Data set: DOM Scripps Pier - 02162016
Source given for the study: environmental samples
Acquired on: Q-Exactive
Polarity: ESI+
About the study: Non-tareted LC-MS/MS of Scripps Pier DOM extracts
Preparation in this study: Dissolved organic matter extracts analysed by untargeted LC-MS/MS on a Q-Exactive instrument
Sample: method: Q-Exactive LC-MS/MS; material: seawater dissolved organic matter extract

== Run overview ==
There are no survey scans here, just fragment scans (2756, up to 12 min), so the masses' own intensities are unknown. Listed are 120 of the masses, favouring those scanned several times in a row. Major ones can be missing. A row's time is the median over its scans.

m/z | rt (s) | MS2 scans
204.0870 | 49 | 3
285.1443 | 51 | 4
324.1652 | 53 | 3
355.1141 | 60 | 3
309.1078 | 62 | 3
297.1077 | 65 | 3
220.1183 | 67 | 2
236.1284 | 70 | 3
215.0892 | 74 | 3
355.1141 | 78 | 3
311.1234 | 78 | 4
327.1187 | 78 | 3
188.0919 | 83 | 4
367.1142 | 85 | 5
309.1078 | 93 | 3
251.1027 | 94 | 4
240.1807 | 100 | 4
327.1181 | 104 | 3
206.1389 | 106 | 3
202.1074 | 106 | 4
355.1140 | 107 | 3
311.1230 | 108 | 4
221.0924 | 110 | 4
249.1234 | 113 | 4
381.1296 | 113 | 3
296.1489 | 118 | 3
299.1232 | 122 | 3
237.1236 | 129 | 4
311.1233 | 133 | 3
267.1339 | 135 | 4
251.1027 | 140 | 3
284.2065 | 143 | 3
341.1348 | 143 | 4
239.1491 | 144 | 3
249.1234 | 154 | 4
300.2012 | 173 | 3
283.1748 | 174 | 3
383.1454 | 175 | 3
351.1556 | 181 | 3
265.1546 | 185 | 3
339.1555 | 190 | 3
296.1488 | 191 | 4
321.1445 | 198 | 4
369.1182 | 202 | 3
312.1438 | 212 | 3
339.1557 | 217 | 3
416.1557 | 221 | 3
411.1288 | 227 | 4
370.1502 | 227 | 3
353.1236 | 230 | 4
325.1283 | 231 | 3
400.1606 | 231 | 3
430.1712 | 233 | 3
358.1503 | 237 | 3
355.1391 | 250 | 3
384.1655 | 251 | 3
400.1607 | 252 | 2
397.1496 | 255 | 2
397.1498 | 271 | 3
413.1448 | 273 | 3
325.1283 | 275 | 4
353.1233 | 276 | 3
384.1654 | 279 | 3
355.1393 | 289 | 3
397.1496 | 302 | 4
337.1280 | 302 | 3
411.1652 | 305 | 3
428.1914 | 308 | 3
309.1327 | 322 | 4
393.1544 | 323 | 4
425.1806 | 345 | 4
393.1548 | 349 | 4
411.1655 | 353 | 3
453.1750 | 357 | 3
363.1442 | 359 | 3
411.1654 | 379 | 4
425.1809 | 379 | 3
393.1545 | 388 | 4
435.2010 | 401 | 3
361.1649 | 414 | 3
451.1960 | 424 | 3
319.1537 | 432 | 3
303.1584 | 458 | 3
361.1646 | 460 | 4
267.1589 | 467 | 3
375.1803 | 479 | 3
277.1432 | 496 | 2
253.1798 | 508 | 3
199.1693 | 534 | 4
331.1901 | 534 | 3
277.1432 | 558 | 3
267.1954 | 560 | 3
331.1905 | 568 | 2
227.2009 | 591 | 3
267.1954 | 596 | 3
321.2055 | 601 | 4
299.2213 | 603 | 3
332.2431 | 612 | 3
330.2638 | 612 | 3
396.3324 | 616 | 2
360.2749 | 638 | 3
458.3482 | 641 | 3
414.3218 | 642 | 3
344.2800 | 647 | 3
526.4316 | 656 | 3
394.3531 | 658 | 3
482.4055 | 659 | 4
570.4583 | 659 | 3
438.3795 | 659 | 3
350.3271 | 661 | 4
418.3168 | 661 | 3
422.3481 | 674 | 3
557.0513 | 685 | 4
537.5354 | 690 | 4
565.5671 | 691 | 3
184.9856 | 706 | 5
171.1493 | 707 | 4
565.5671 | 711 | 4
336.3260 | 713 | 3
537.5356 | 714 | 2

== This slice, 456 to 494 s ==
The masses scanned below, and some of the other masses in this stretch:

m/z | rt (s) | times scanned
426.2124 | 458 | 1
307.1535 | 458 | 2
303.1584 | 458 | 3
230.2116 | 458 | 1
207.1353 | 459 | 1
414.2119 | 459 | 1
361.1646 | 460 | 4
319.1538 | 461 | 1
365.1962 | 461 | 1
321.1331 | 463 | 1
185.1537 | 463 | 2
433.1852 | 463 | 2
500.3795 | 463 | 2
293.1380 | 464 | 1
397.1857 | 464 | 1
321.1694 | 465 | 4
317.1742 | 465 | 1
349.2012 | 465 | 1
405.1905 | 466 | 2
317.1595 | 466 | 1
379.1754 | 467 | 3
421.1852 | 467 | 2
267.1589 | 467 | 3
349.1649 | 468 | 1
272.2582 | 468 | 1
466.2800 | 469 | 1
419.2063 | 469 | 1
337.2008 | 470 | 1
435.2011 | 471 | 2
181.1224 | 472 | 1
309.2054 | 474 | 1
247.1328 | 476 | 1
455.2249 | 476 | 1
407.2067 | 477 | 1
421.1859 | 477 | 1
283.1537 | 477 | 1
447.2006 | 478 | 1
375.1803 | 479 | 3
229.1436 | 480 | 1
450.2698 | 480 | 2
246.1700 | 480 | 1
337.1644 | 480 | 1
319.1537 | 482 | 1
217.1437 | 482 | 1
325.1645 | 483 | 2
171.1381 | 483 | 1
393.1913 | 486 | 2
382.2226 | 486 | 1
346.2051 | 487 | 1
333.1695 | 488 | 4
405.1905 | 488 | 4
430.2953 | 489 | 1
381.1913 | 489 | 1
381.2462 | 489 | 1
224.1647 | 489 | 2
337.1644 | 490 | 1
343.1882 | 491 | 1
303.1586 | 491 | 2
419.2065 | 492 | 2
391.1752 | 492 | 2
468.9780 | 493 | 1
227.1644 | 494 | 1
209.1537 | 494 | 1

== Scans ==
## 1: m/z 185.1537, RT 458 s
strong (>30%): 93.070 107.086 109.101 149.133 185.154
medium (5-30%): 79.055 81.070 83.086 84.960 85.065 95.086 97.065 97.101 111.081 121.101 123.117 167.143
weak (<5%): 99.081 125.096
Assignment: Likely formula C11H20O2 ([M+H]+, ion C11H21O2+). (p = 0.91).
Peak assignments:
79.055 C6H7+
81.070 C6H9+ (loss of C5H12O2)
83.086 C6H11+ (loss of C5H10O2)
85.065 C5H9O+ (loss of C6H12O)
93.070 C7H9+
95.086 C7H11+ (loss of C4H10O2)
97.065 C6H9O+ (loss of C5H12O)
97.101 C7H13+ (loss of C4H8O2)
99.081 C6H11O+ (loss of C5H10O)
107.086 C8H11+
109.101 C8H13+ (loss of C3H8O2)
111.081 C7H11O+ (loss of C4H10O)
121.101 C9H13+
123.117 C9H15+ (loss of C2H6O2)
125.096 C8H13O+ (loss of C3H8O)
149.133 C11H17+ (loss of 2 H2O)
167.143 C11H19O+ (loss of H2O)
185.154 C11H21O2+ precursor

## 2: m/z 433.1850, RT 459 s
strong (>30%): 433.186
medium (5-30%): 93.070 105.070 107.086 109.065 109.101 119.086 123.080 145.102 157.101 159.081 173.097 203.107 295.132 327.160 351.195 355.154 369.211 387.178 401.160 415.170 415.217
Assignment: Best ion formula, uncertain: C23H29O8+. (p = 0.80).
Peak assignments:
93.070 C7H9+
105.070 C8H9+
107.086 C8H11+
109.065 C7H9O+
109.101 C8H13+
119.086 C9H11+
123.080 C8H11O+
145.102 C11H13+
157.101 C12H13+
159.081 C11H11O+
173.097 C12H13O+
203.107 C13H15O2+
295.132 C19H19O3+ (loss of C4H10O5)
327.160 C20H23O4+ (loss of C3H6O4)
355.154 C21H23O5+ (loss of C2H6O3)
401.160 C22H25O7+ (loss of CH4O)
433.186 C23H29O8+ precursor

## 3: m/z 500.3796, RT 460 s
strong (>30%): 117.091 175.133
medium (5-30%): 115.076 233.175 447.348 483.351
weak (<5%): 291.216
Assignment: [M+NH4]+ of C24H50O9, probably PPG (8), CC(O)COC(C)COC(C)COC(C)COC(C)COC(C)COC(C)COC(C)CO. (p = 0.75). Class: Organooxygen compounds.
Possible structures for C24H50O9 [M+NH4]+ (probability):
PPG (8), CC(O)COC(C)COC(C)COC(C)COC(C)COC(C)COC(C)COC(C)CO 75%
OCCCOCCCOCCCOCCCOCCCOCCCOCCCOCCCO 5%
CC(O)COC(C)COC(C)COC(C)COCC(C)OCC(C)OCC(C)OCC(C)O 4%
something else 16%
Peak assignments:
115.076 C6H11O2+
117.091 C6H13O2+
175.133 C9H19O3+
233.175 C12H25O4+

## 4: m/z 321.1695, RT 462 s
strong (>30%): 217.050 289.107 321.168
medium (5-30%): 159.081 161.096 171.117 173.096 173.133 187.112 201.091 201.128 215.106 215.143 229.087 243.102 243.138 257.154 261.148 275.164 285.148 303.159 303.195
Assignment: Likely formula C18H24O5 ([M+H]+, ion C18H25O5+). Some main peaks are unassigned, so the spectrum may be mixed.

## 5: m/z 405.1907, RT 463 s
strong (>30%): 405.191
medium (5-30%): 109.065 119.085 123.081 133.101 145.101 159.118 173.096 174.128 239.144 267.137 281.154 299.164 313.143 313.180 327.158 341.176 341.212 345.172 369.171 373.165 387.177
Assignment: Likely formula C22H28O7 ([M+H]+, ion C22H29O7+). (p = 0.83).
Peak assignments:
109.065 C7H9O+
119.085 C9H11+
123.081 C8H11O+
133.101 C10H13+
145.101 C11H13+
159.118 C12H15+
173.096 C12H13O+
239.144 C17H19O+ (loss of C5H10O6)
281.154 C19H21O2+ (loss of C3H8O5)
299.164 C19H23O3+ (loss of C3H6O4)
313.143 C19H21O4+ (loss of C3H8O3)
313.180 C20H25O3+ (loss of C2H4O4)
327.158 C20H23O4+ (loss of C2H6O3)
341.176 C21H25O4+ (loss of CH2O2 + H2O)
345.172 C20H25O5+ (loss of C2H4O2)
369.171 C22H25O5+ (loss of 2 H2O)
373.165 C21H25O6+ (loss of CH4O)
405.191 C22H29O7+ precursor

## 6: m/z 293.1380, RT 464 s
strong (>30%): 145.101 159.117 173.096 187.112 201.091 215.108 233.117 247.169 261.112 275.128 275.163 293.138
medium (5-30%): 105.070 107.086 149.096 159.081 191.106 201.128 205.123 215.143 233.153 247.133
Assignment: The ion is C16H21O5+. (p = 1.00).
Peak assignments:
105.070 C8H9+ (loss of C8H12O5)
107.086 C8H11+ (loss of C8H10O5)
145.101 C11H13+ (loss of C5H8O5)
149.096 C10H13O+ (loss of C6H8O4)
159.081 C11H11O+ (loss of C5H10O4)
159.117 C12H15+ (loss of C4H6O5)
173.096 C12H13O+ (loss of C4H8O4)
187.112 C13H15O+ (loss of C3H6O4)
191.106 C12H15O2+ (loss of C4H6O3)
201.091 C13H13O2+ (loss of C3H8O3)
201.128 C14H17O+ (loss of C2H4O4)
205.123 C13H17O2+ (loss of C3H4O3)
215.108 C14H15O2+ (loss of C2H6O3)
215.143 C15H19O+ (loss of CH2O4)
233.117 C14H17O3+ (loss of C2H4O2)
247.133 C15H19O3+ (loss of CH2O2)
261.112 C15H17O4+ (loss of CH4O)
275.128 C16H19O4+ (loss of H2O)
293.138 C16H21O5+ precursor

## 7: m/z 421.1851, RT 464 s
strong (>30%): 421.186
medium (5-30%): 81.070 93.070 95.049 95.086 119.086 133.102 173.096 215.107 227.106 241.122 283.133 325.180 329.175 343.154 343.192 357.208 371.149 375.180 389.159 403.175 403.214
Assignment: Best ion formula, uncertain: C22H29O8+. (p = 0.88).
Peak assignments:
81.070 C6H9+
93.070 C7H9+
95.049 C6H7O+
95.086 C7H11+
119.086 C9H11+
133.102 C10H13+
173.096 C12H13O+
215.107 C14H15O2+
227.106 C15H15O2+ (loss of C7H14O6)
241.122 C16H17O2+ (loss of C6H12O6)
283.133 C18H19O3+ (loss of C4H10O5)
325.180 C21H25O3+ (loss of CH4O5)
329.175 C20H25O4+ (loss of C2H4O4)
343.154 C20H23O5+ (loss of C2H6O3)
343.192 C21H27O4+ (loss of CH2O4)
371.149 C21H23O6+
375.180 C21H27O6+ (loss of CH2O2)
389.159 C21H25O7+ (loss of CH4O)
403.175 C22H27O7+ (loss of H2O)
421.186 C22H29O8+ precursor

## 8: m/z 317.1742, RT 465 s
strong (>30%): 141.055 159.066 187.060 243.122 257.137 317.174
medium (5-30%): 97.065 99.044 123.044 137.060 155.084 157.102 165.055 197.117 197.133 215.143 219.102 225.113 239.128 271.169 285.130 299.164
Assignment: The ion is C19H25O4+. (p = 0.98).
Peak assignments:
97.065 C6H9O+
99.044 C5H7O2+
123.044 C7H7O2+ (loss of C12H18O2)
137.060 C8H9O2+ (loss of C11H16O2)
141.055 C7H9O3+ (loss of C12H16O)
157.102 C12H13+ (loss of C7H12O4)
159.066 C7H11O4+ (loss of C12H14)
165.055 C9H9O3+ (loss of C10H16O)
197.117 C11H17O3+ (loss of C8H8O)
197.133 C15H17+ (loss of C4H8O4)
215.143 C15H19O+ (loss of C4H6O3)
219.102 C13H15O3+ (loss of C6H10O)
225.113 C12H17O4+ (loss of C7H8)
239.128 C13H19O4+ (loss of C6H6)
271.169 C18H23O2+ (loss of CH2O2)
299.164 C19H23O3+ (loss of H2O)
317.174 C19H25O4+ precursor

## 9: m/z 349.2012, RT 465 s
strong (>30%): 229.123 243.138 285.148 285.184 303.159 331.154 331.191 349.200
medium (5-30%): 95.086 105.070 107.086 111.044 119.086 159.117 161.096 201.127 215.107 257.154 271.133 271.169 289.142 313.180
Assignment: The ion is C20H29O5+. (p = 1.00).
Peak assignments:
95.086 C7H11+
105.070 C8H9+
107.086 C8H11+
111.044 C6H7O2+
119.086 C9H11+
159.117 C12H15+ (loss of C8H14O5)
161.096 C11H13O+ (loss of C9H16O4)
201.127 C14H17O+ (loss of C6H12O4)
215.107 C14H15O2+ (loss of C6H14O3)
229.123 C15H17O2+ (loss of C5H12O3)
243.138 C16H19O2+ (loss of C4H10O3)
257.154 C17H21O2+ (loss of C3H8O3)
271.133 C17H19O3+
271.169 C18H23O2+ (loss of C2H6O3)
285.148 C18H21O3+
285.184 C19H25O2+ (loss of CH2O2 + H2O)
303.159 C18H23O4+ (loss of C2H6O)
313.180 C20H25O3+ (loss of 2 H2O)
331.191 C20H27O4+ (loss of H2O)
349.200 C20H29O5+ precursor

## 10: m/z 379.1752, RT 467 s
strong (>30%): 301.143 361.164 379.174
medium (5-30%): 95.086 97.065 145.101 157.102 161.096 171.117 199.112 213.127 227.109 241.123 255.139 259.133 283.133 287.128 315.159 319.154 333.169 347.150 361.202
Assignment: Likely formula C20H26O7 ([M+H]+, ion C20H27O7+). (p = 0.89).
Peak assignments:
95.086 C7H11+
97.065 C6H9O+
145.101 C11H13+
157.102 C12H13+
161.096 C11H13O+
171.117 C13H15+
199.112 C14H15O+ (loss of C6H12O6)
213.127 C15H17O+ (loss of C5H10O6)
241.123 C16H17O2+ (loss of C4H10O5)
255.139 C17H19O2+ (loss of C3H8O5)
259.133 C16H19O3+ (loss of C4H8O4)
283.133 C18H19O3+
287.128 C17H19O4+ (loss of C3H8O3)
301.143 C18H21O4+ (loss of C2H6O3)
315.159 C19H23O4+ (loss of CH2O2 + H2O)
319.154 C18H23O5+ (loss of C2H4O2)
333.169 C19H25O5+ (loss of CH2O2)
347.150 C19H23O6+ (loss of CH4O)
361.164 C20H25O6+ (loss of H2O)
379.174 C20H27O7+ precursor

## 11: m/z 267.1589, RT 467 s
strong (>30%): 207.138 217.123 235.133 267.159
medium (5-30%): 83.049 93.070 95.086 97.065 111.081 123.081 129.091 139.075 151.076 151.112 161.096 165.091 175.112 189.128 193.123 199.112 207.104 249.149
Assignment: Level 3: related to the [M+H]+ ion of Methyl jasmonate, CCC=CCC1C(=O)CCC1CC(=O)OC, with +C2H2O (+42.0106 Da). So [M+H]+ of C15H22O4. The formula is firmer than the structure.
Peak assignments:
83.049 C5H7O+ (loss of C10H16O3)
93.070 C7H9+ (loss of C8H14O4)
95.086 C7H11+ (loss of C8H12O4)
97.065 C6H9O+ (loss of C9H14O3)
111.081 C7H11O+ (loss of C8H12O3)
123.081 C8H11O+ (loss of C7H12O3)
139.075 C8H11O2+ (loss of C7H12O2)
151.076 C9H11O2+ (loss of C6H12O2)
151.112 C10H15O+ (loss of C5H8O3)
161.096 C11H13O+ (loss of C4H10O3)
165.091 C10H13O2+ (loss of C5H10O2)
175.112 C12H15O+ (loss of C3H8O3)
189.128 C13H17O+ (loss of C2H6O3)
193.123 C12H17O2+ (loss of C3H6O2)
207.138 C13H19O2+ (loss of C2H4O2)
217.123 C14H17O2+
235.133 C14H19O3+ (loss of CH4O)
249.149 C15H21O3+ (loss of H2O)
267.159 C15H23O4+ precursor

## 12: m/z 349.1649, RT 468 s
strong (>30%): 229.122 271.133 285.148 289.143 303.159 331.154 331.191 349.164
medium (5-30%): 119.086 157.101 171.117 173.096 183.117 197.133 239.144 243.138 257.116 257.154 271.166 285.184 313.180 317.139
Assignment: The ion is C19H25O6+. (p = 1.00).
Peak assignments:
119.086 C9H11+
157.101 C12H13+ (loss of C7H12O6)
171.117 C13H15+ (loss of C6H10O6)
173.096 C12H13O+ (loss of C7H12O5)
183.117 C14H15+ (loss of C5H10O6)
197.133 C15H17+ (loss of C4H8O6)
229.122 C15H17O2+ (loss of C4H8O4)
239.144 C17H19O+ (loss of C2H6O5)
243.138 C16H19O2+ (loss of C3H6O4)
257.154 C17H21O2+ (loss of C2H4O4)
271.133 C17H19O3+ (loss of C2H6O3)
285.148 C18H21O3+ (loss of CH2O2 + H2O)
289.143 C17H21O4+ (loss of C2H4O2)
303.159 C18H23O4+ (loss of CH2O2)
317.139 C18H21O5+ (loss of CH4O)
331.154 C19H23O5+ (loss of H2O)
349.164 C19H25O6+ precursor

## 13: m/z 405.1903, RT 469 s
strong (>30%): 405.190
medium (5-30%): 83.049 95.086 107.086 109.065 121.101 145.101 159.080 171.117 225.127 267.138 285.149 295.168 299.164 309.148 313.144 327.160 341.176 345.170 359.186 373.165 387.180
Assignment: Likely formula C22H28O7 ([M+H]+, ion C22H29O7+). (p = 0.71).
Peak assignments:
83.049 C5H7O+
95.086 C7H11+
107.086 C8H11+
109.065 C7H9O+
121.101 C9H13+
145.101 C11H13+
159.080 C11H11O+
171.117 C13H15+
225.127 C16H17O+ (loss of C6H12O6)
267.138 C18H19O2+ (loss of C4H10O5)
285.149 C18H21O3+ (loss of C4H8O4)
299.164 C19H23O3+ (loss of C3H6O4)
309.148 C20H21O3+
313.144 C19H21O4+ (loss of C3H8O3)
327.160 C20H23O4+ (loss of C2H6O3)
341.176 C21H25O4+ (loss of CH2O2 + H2O)
345.170 C20H25O5+ (loss of C2H4O2)
359.186 C21H27O5+ (loss of CH2O2)
373.165 C21H25O6+ (loss of CH4O)
387.180 C22H27O6+ (loss of H2O)
405.190 C22H29O7+ precursor

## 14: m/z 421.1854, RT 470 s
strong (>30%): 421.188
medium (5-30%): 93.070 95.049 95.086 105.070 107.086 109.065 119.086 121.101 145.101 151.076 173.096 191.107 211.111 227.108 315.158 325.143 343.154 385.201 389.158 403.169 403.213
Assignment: Best ion formula, uncertain: C22H29O8+. (p = 0.57).
Peak assignments:
93.070 C7H9+
95.049 C6H7O+
95.086 C7H11+
105.070 C8H9+
107.086 C8H11+
109.065 C7H9O+
119.086 C9H11+
121.101 C9H13+
145.101 C11H13+
151.076 C9H11O2+
173.096 C12H13O+
191.107 C12H15O2+
211.111 C15H15O+
227.108 C15H15O2+ (loss of C7H14O6)
315.158 C19H23O4+ (loss of C3H6O4)
325.143 C20H21O4+
343.154 C20H23O5+ (loss of C2H6O3)
421.188 C22H29O8+ precursor

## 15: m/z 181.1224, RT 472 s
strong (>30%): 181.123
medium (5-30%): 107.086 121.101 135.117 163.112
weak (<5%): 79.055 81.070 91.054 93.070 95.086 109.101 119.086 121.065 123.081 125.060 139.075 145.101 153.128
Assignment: Neutral formula C11H16O2 ([M+H]+); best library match Dihydroactinidiolide, SMILES C1CCC(C)(C)C2=CC(=O)OC12C.
Peak assignments:
79.055 C6H7+ (loss of C5H10O2)
81.070 C6H9+ (loss of C5H8O2)
91.054 C7H7+ (loss of C4H10O2)
93.070 C7H9+ (loss of C4H8O2)
95.086 C7H11+ (loss of C4H6O2)
107.086 C8H11+ (loss of C3H6O2)
109.101 C8H13+ (loss of C3H4O2)
119.086 C9H11+ (loss of C2H6O2)
121.065 C8H9O+ (loss of C3H8O)
121.101 C9H13+ (loss of C2H4O2)
123.081 C8H11O+ (loss of C3H6O)
125.060 C7H9O2+ (loss of C4H8)
135.117 C10H15+ (loss of CH2O2)
139.075 C8H11O2+ (loss of C3H6)
145.101 C11H13+ (loss of 2 H2O)
153.128 C10H17O+ (loss of CO)
163.112 C11H15O+ (loss of H2O)
181.123 C11H17O2+ precursor

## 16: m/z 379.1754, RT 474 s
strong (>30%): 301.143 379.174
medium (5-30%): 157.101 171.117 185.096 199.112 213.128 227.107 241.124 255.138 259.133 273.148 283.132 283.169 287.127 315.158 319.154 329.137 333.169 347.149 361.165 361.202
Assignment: Likely formula C20H26O7 ([M+H]+, ion C20H27O7+). (p = 0.83).
Peak assignments:
157.101 C12H13+
171.117 C13H15+
185.096 C13H13O+ (loss of C7H14O6)
199.112 C14H15O+ (loss of C6H12O6)
213.128 C15H17O+ (loss of C5H10O6)
227.107 C15H15O2+ (loss of C5H12O5)
255.138 C17H19O2+ (loss of C3H8O5)
259.133 C16H19O3+ (loss of C4H8O4)
273.148 C17H21O3+ (loss of C3H6O4)
283.132 C18H19O3+
283.169 C19H23O2+ (loss of CH4O5)
287.127 C17H19O4+ (loss of C3H8O3)
301.143 C18H21O4+ (loss of C2H6O3)
315.158 C19H23O4+ (loss of CH2O2 + H2O)
319.154 C18H23O5+ (loss of C2H4O2)
333.169 C19H25O5+ (loss of CH2O2)
347.149 C19H23O6+ (loss of CH4O)
361.165 C20H25O6+ (loss of H2O)
379.174 C20H27O7+ precursor

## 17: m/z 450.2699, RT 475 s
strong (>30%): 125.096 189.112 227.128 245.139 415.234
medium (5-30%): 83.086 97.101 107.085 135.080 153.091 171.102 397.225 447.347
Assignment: Best ion formula, uncertain: C21H40NO9+.
Peak assignments:
83.086 C6H11+
97.101 C7H13+
107.085 C8H11+
125.096 C8H13O+
135.080 C9H11O+
153.091 C9H13O2+
171.102 C9H15O3+
189.112 C9H17O4+
227.128 C12H19O4+
245.139 C12H21O5+
415.234 C21H35O8+ (loss of H2O + NH3)

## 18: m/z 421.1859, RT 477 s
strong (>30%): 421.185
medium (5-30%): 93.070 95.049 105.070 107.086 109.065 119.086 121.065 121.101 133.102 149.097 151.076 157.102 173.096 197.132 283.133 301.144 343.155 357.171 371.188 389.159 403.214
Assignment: Best ion formula, uncertain: C22H29O8+. (p = 0.89).
Peak assignments:
93.070 C7H9+
95.049 C6H7O+
105.070 C8H9+
107.086 C8H11+
109.065 C7H9O+
119.086 C9H11+
121.065 C8H9O+
121.101 C9H13+
133.102 C10H13+
149.097 C10H13O+
151.076 C9H11O2+
157.102 C12H13+
173.096 C12H13O+
197.132 C15H17+
283.133 C18H19O3+ (loss of C4H10O5)
301.144 C18H21O4+ (loss of C4H8O4)
343.155 C20H23O5+ (loss of C2H6O3)
357.171 C21H25O5+ (loss of CH2O2 + H2O)
389.159 C21H25O7+ (loss of CH4O)
421.185 C22H29O8+ precursor

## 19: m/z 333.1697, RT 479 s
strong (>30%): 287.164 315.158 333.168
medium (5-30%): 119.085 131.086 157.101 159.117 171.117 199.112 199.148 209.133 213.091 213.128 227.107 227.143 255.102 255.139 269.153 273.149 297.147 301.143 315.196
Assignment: The ion is C19H25O5+. (p = 0.99).
Peak assignments:
119.085 C9H11+
131.086 C10H11+
157.101 C12H13+ (loss of C7H12O5)
159.117 C12H15+ (loss of C7H10O5)
171.117 C13H15+ (loss of C6H10O5)
199.112 C14H15O+ (loss of C5H10O4)
199.148 C15H19+ (loss of C4H6O5)
209.133 C16H17+ (loss of C3H8O5)
213.091 C14H13O2+ (loss of C5H12O3)
213.128 C15H17O+ (loss of C4H8O4)
227.107 C15H15O2+ (loss of C4H10O3)
227.143 C16H19O+ (loss of C3H6O4)
255.102 C16H15O3+
255.139 C17H19O2+ (loss of C2H6O3)
269.153 C18H21O2+ (loss of CH2O2 + H2O)
273.149 C17H21O3+ (loss of C2H4O2)
287.164 C18H23O3+ (loss of CH2O2)
301.143 C18H21O4+ (loss of CH4O)
333.168 C19H25O5+ precursor

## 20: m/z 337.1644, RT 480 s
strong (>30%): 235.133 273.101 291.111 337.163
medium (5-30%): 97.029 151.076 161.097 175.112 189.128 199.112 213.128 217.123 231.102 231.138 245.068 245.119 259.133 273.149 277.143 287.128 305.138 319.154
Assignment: The ion is C18H25O6+. (p = 0.97).
Peak assignments:
97.029 C5H5O2+
151.076 C9H11O2+ (loss of C9H14O4)
161.097 C11H13O+ (loss of C7H12O5)
175.112 C12H15O+ (loss of C6H10O5)
189.128 C13H17O+ (loss of C5H8O5)
199.112 C14H15O+ (loss of C4H10O5)
213.128 C15H17O+ (loss of C3H8O5)
217.123 C14H17O2+ (loss of C4H8O4)
231.102 C14H15O3+ (loss of C4H10O3)
231.138 C15H19O2+ (loss of C3H6O4)
235.133 C14H19O3+ (loss of C4H6O3)
245.119 C15H17O3+ (loss of C3H8O3)
259.133 C16H19O3+ (loss of C2H6O3)
273.149 C17H21O3+ (loss of CH2O2 + H2O)
277.143 C16H21O4+ (loss of C2H4O2)
287.128 C17H19O4+
305.138 C17H21O5+ (loss of CH4O)
319.154 C18H23O5+ (loss of H2O)
337.163 C18H25O6+ precursor

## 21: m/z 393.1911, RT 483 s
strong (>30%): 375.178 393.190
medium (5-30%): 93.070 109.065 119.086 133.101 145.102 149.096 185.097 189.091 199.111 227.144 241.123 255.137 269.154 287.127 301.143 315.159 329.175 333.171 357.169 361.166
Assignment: Likely formula C21H28O7 ([M+H]+, ion C21H29O7+). (p = 0.83).
Possible structures for C21H28O7 [M+H]+ (probability):
COC1=C(C)C2CC(=O)OC3C(O)C4C(C)CC(O)C(=O)C4(C)C(C1=O)C23C 16%
Nothospondin, COC1=C(C)C2CC(=O)OC3CC4C(C)C(O)C(O)C(=O)C4(C)C(C1=O)C32C 7%
something else 77%
Peak assignments:
93.070 C7H9+
109.065 C7H9O+
119.086 C9H11+
133.101 C10H13+
145.102 C11H13+
149.096 C10H13O+
185.097 C13H13O+
189.091 C12H13O2+
199.111 C14H15O+ (loss of C7H14O6)
227.144 C16H19O+ (loss of C5H10O6)
241.123 C16H17O2+ (loss of C5H12O5)
269.154 C18H21O2+ (loss of C3H8O5)
287.127 C17H19O4+ (loss of C4H10O3)
301.143 C18H21O4+ (loss of C3H8O3)
315.159 C19H23O4+ (loss of C2H6O3)
329.175 C20H25O4+ (loss of CH2O2 + H2O)
333.171 C19H25O5+ (loss of C2H4O2)
357.169 C21H25O5+ (loss of 2 H2O)
361.166 C20H25O6+ (loss of CH4O)
393.190 C21H29O7+ precursor

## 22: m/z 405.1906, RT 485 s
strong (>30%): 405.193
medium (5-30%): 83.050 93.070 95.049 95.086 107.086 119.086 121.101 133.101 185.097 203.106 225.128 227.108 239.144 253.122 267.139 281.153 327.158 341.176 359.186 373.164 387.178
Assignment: Likely formula C22H28O7 ([M+H]+, ion C22H29O7+). (p = 0.83).
Peak assignments:
83.050 C5H7O+
93.070 C7H9+
95.049 C6H7O+
95.086 C7H11+
107.086 C8H11+
119.086 C9H11+
121.101 C9H13+
133.101 C10H13+
185.097 C13H13O+
203.106 C13H15O2+
225.128 C16H17O+ (loss of C6H12O6)
227.108 C15H15O2+ (loss of C7H14O5)
239.144 C17H19O+ (loss of C5H10O6)
253.122 C17H17O2+ (loss of C5H12O5)
267.139 C18H19O2+ (loss of C4H10O5)
281.153 C19H21O2+ (loss of C3H8O5)
341.176 C21H25O4+ (loss of CH2O2 + H2O)
359.186 C21H27O5+ (loss of CH2O2)
373.164 C21H25O6+ (loss of CH4O)
405.193 C22H29O7+ precursor

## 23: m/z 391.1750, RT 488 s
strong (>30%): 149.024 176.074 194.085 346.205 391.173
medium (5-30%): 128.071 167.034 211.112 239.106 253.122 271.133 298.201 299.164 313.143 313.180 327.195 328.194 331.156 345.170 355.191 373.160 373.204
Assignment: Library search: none. No confident formula. Neutral losses: CH2O2 to 345.170. Small ions: 128.071 C6H10NO2+.

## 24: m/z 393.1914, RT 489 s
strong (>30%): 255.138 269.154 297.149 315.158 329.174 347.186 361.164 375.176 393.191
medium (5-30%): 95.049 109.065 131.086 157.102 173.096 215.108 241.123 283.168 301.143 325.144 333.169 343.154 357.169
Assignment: Likely formula C21H28O7 ([M+H]+, ion C21H29O7+). (p = 0.73).
Peak assignments:
95.049 C6H7O+
109.065 C7H9O+
131.086 C10H11+
157.102 C12H13+
173.096 C12H13O+
215.108 C14H15O2+ (loss of C7H14O5)
241.123 C16H17O2+ (loss of C5H12O5)
255.138 C17H19O2+ (loss of C4H10O5)
269.154 C18H21O2+ (loss of C3H8O5)
297.149 C19H21O3+
301.143 C18H21O4+ (loss of C3H8O3)
315.158 C19H23O4+ (loss of C2H6O3)
325.144 C20H21O4+
329.174 C20H25O4+ (loss of CH2O2 + H2O)
333.169 C19H25O5+ (loss of C2H4O2)
343.154 C20H23O5+
347.186 C20H27O5+ (loss of CH2O2)
357.169 C21H25O5+ (loss of 2 H2O)
361.164 C20H25O6+ (loss of CH4O)
393.191 C21H29O7+ precursor

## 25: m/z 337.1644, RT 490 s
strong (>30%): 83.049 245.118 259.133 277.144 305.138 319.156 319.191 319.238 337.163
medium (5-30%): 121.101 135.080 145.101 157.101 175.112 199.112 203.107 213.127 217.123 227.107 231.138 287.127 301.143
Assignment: The ion is C18H25O6+. (p = 0.97).
Peak assignments:
83.049 C5H7O+
121.101 C9H13+
135.080 C9H11O+
145.101 C11H13+ (loss of C7H12O6)
157.101 C12H13+ (loss of C6H12O6)
175.112 C12H15O+ (loss of C6H10O5)
199.112 C14H15O+ (loss of C4H10O5)
203.107 C13H15O2+ (loss of C5H10O4)
213.127 C15H17O+ (loss of C3H8O5)
217.123 C14H17O2+ (loss of C4H8O4)
227.107 C15H15O2+
231.138 C15H19O2+ (loss of C3H6O4)
245.118 C15H17O3+ (loss of C3H8O3)
259.133 C16H19O3+ (loss of C2H6O3)
277.144 C16H21O4+ (loss of C2H4O2)
287.127 C17H19O4+
301.143 C18H21O4+ (loss of 2 H2O)
305.138 C17H21O5+ (loss of CH4O)
319.156 C18H23O5+ (loss of H2O)
337.163 C18H25O6+ precursor

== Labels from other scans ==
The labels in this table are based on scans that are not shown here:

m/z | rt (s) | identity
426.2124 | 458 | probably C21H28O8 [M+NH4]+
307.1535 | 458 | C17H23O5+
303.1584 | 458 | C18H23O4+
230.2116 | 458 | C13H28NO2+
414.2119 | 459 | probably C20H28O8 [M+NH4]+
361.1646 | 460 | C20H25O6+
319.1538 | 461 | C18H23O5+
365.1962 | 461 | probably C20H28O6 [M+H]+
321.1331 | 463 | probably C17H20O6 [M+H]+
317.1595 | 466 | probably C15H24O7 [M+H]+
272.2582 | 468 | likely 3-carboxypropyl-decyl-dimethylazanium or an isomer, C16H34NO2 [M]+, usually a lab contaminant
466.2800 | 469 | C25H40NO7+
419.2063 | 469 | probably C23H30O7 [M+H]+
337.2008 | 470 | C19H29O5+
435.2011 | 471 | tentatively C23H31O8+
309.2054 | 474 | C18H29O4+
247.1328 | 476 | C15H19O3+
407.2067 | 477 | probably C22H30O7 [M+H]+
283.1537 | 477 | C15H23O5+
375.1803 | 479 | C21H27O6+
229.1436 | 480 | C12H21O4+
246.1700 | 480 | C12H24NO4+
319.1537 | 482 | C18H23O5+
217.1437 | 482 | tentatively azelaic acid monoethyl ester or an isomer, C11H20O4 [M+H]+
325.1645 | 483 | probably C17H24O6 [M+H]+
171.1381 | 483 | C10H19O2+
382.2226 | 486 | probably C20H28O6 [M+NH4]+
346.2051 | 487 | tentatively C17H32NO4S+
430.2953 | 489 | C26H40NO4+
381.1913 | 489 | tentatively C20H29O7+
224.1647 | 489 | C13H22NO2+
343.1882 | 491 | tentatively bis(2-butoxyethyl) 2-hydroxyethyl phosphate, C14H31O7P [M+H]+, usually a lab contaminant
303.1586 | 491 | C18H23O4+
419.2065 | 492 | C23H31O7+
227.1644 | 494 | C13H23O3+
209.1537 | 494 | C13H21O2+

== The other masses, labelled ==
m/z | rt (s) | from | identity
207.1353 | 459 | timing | probably [M+Na]+ of the molecule that gives 185.1537 (C11H20O2)
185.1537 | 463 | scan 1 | probably C11H20O2 [M+H]+
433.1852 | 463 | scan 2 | tentatively C23H29O8+
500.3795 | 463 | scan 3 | likely PPG (8), C24H50O9 [M+NH4]+, usually a lab contaminant
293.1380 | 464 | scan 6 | C16H21O5+
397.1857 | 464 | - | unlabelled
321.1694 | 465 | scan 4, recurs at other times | probably C18H24O5 [M+H]+ (the spectrum may be mixed) (perhaps background, or a peak's tail)
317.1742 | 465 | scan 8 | C19H25O4+
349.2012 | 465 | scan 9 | C20H29O5+
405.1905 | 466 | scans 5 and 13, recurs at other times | probably C22H28O7 [M+H]+ (perhaps background, or a peak's tail)
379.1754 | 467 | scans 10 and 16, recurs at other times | probably C20H26O7 [M+H]+ (perhaps background, or a peak's tail)
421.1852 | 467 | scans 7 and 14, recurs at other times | tentatively C22H29O8+ (perhaps background, or a peak's tail)
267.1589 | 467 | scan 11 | probably C15H22O4 [M+H]+
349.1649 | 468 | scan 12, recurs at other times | C19H25O6+ (perhaps background, or a peak's tail)
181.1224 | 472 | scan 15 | putatively Dihydroactinidiolide, C11H16O2 [M+H]+
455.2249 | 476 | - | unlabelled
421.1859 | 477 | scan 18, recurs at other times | tentatively C22H29O8+ (perhaps background, or a peak's tail)
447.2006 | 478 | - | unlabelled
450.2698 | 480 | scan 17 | tentatively C21H40NO9+
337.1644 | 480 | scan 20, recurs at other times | C18H25O6+ (perhaps background, or a peak's tail)
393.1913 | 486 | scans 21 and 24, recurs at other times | probably C21H28O7 [M+H]+ (perhaps background, or a peak's tail)
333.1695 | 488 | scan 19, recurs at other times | C19H25O5+ (perhaps background, or a peak's tail)
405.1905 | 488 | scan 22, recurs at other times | probably C22H28O7 [M+H]+ (perhaps background, or a peak's tail)
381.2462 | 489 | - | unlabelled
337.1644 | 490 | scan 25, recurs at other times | C18H25O6+ (perhaps background, or a peak's tail)
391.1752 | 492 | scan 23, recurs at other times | unlabelled (perhaps background, or a peak's tail)
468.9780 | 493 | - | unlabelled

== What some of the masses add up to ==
- At 463 s, 2 masses probably come from one molecule, C11H20O2: 185.1537 [M+H]+ and 207.1353 [M+Na]+.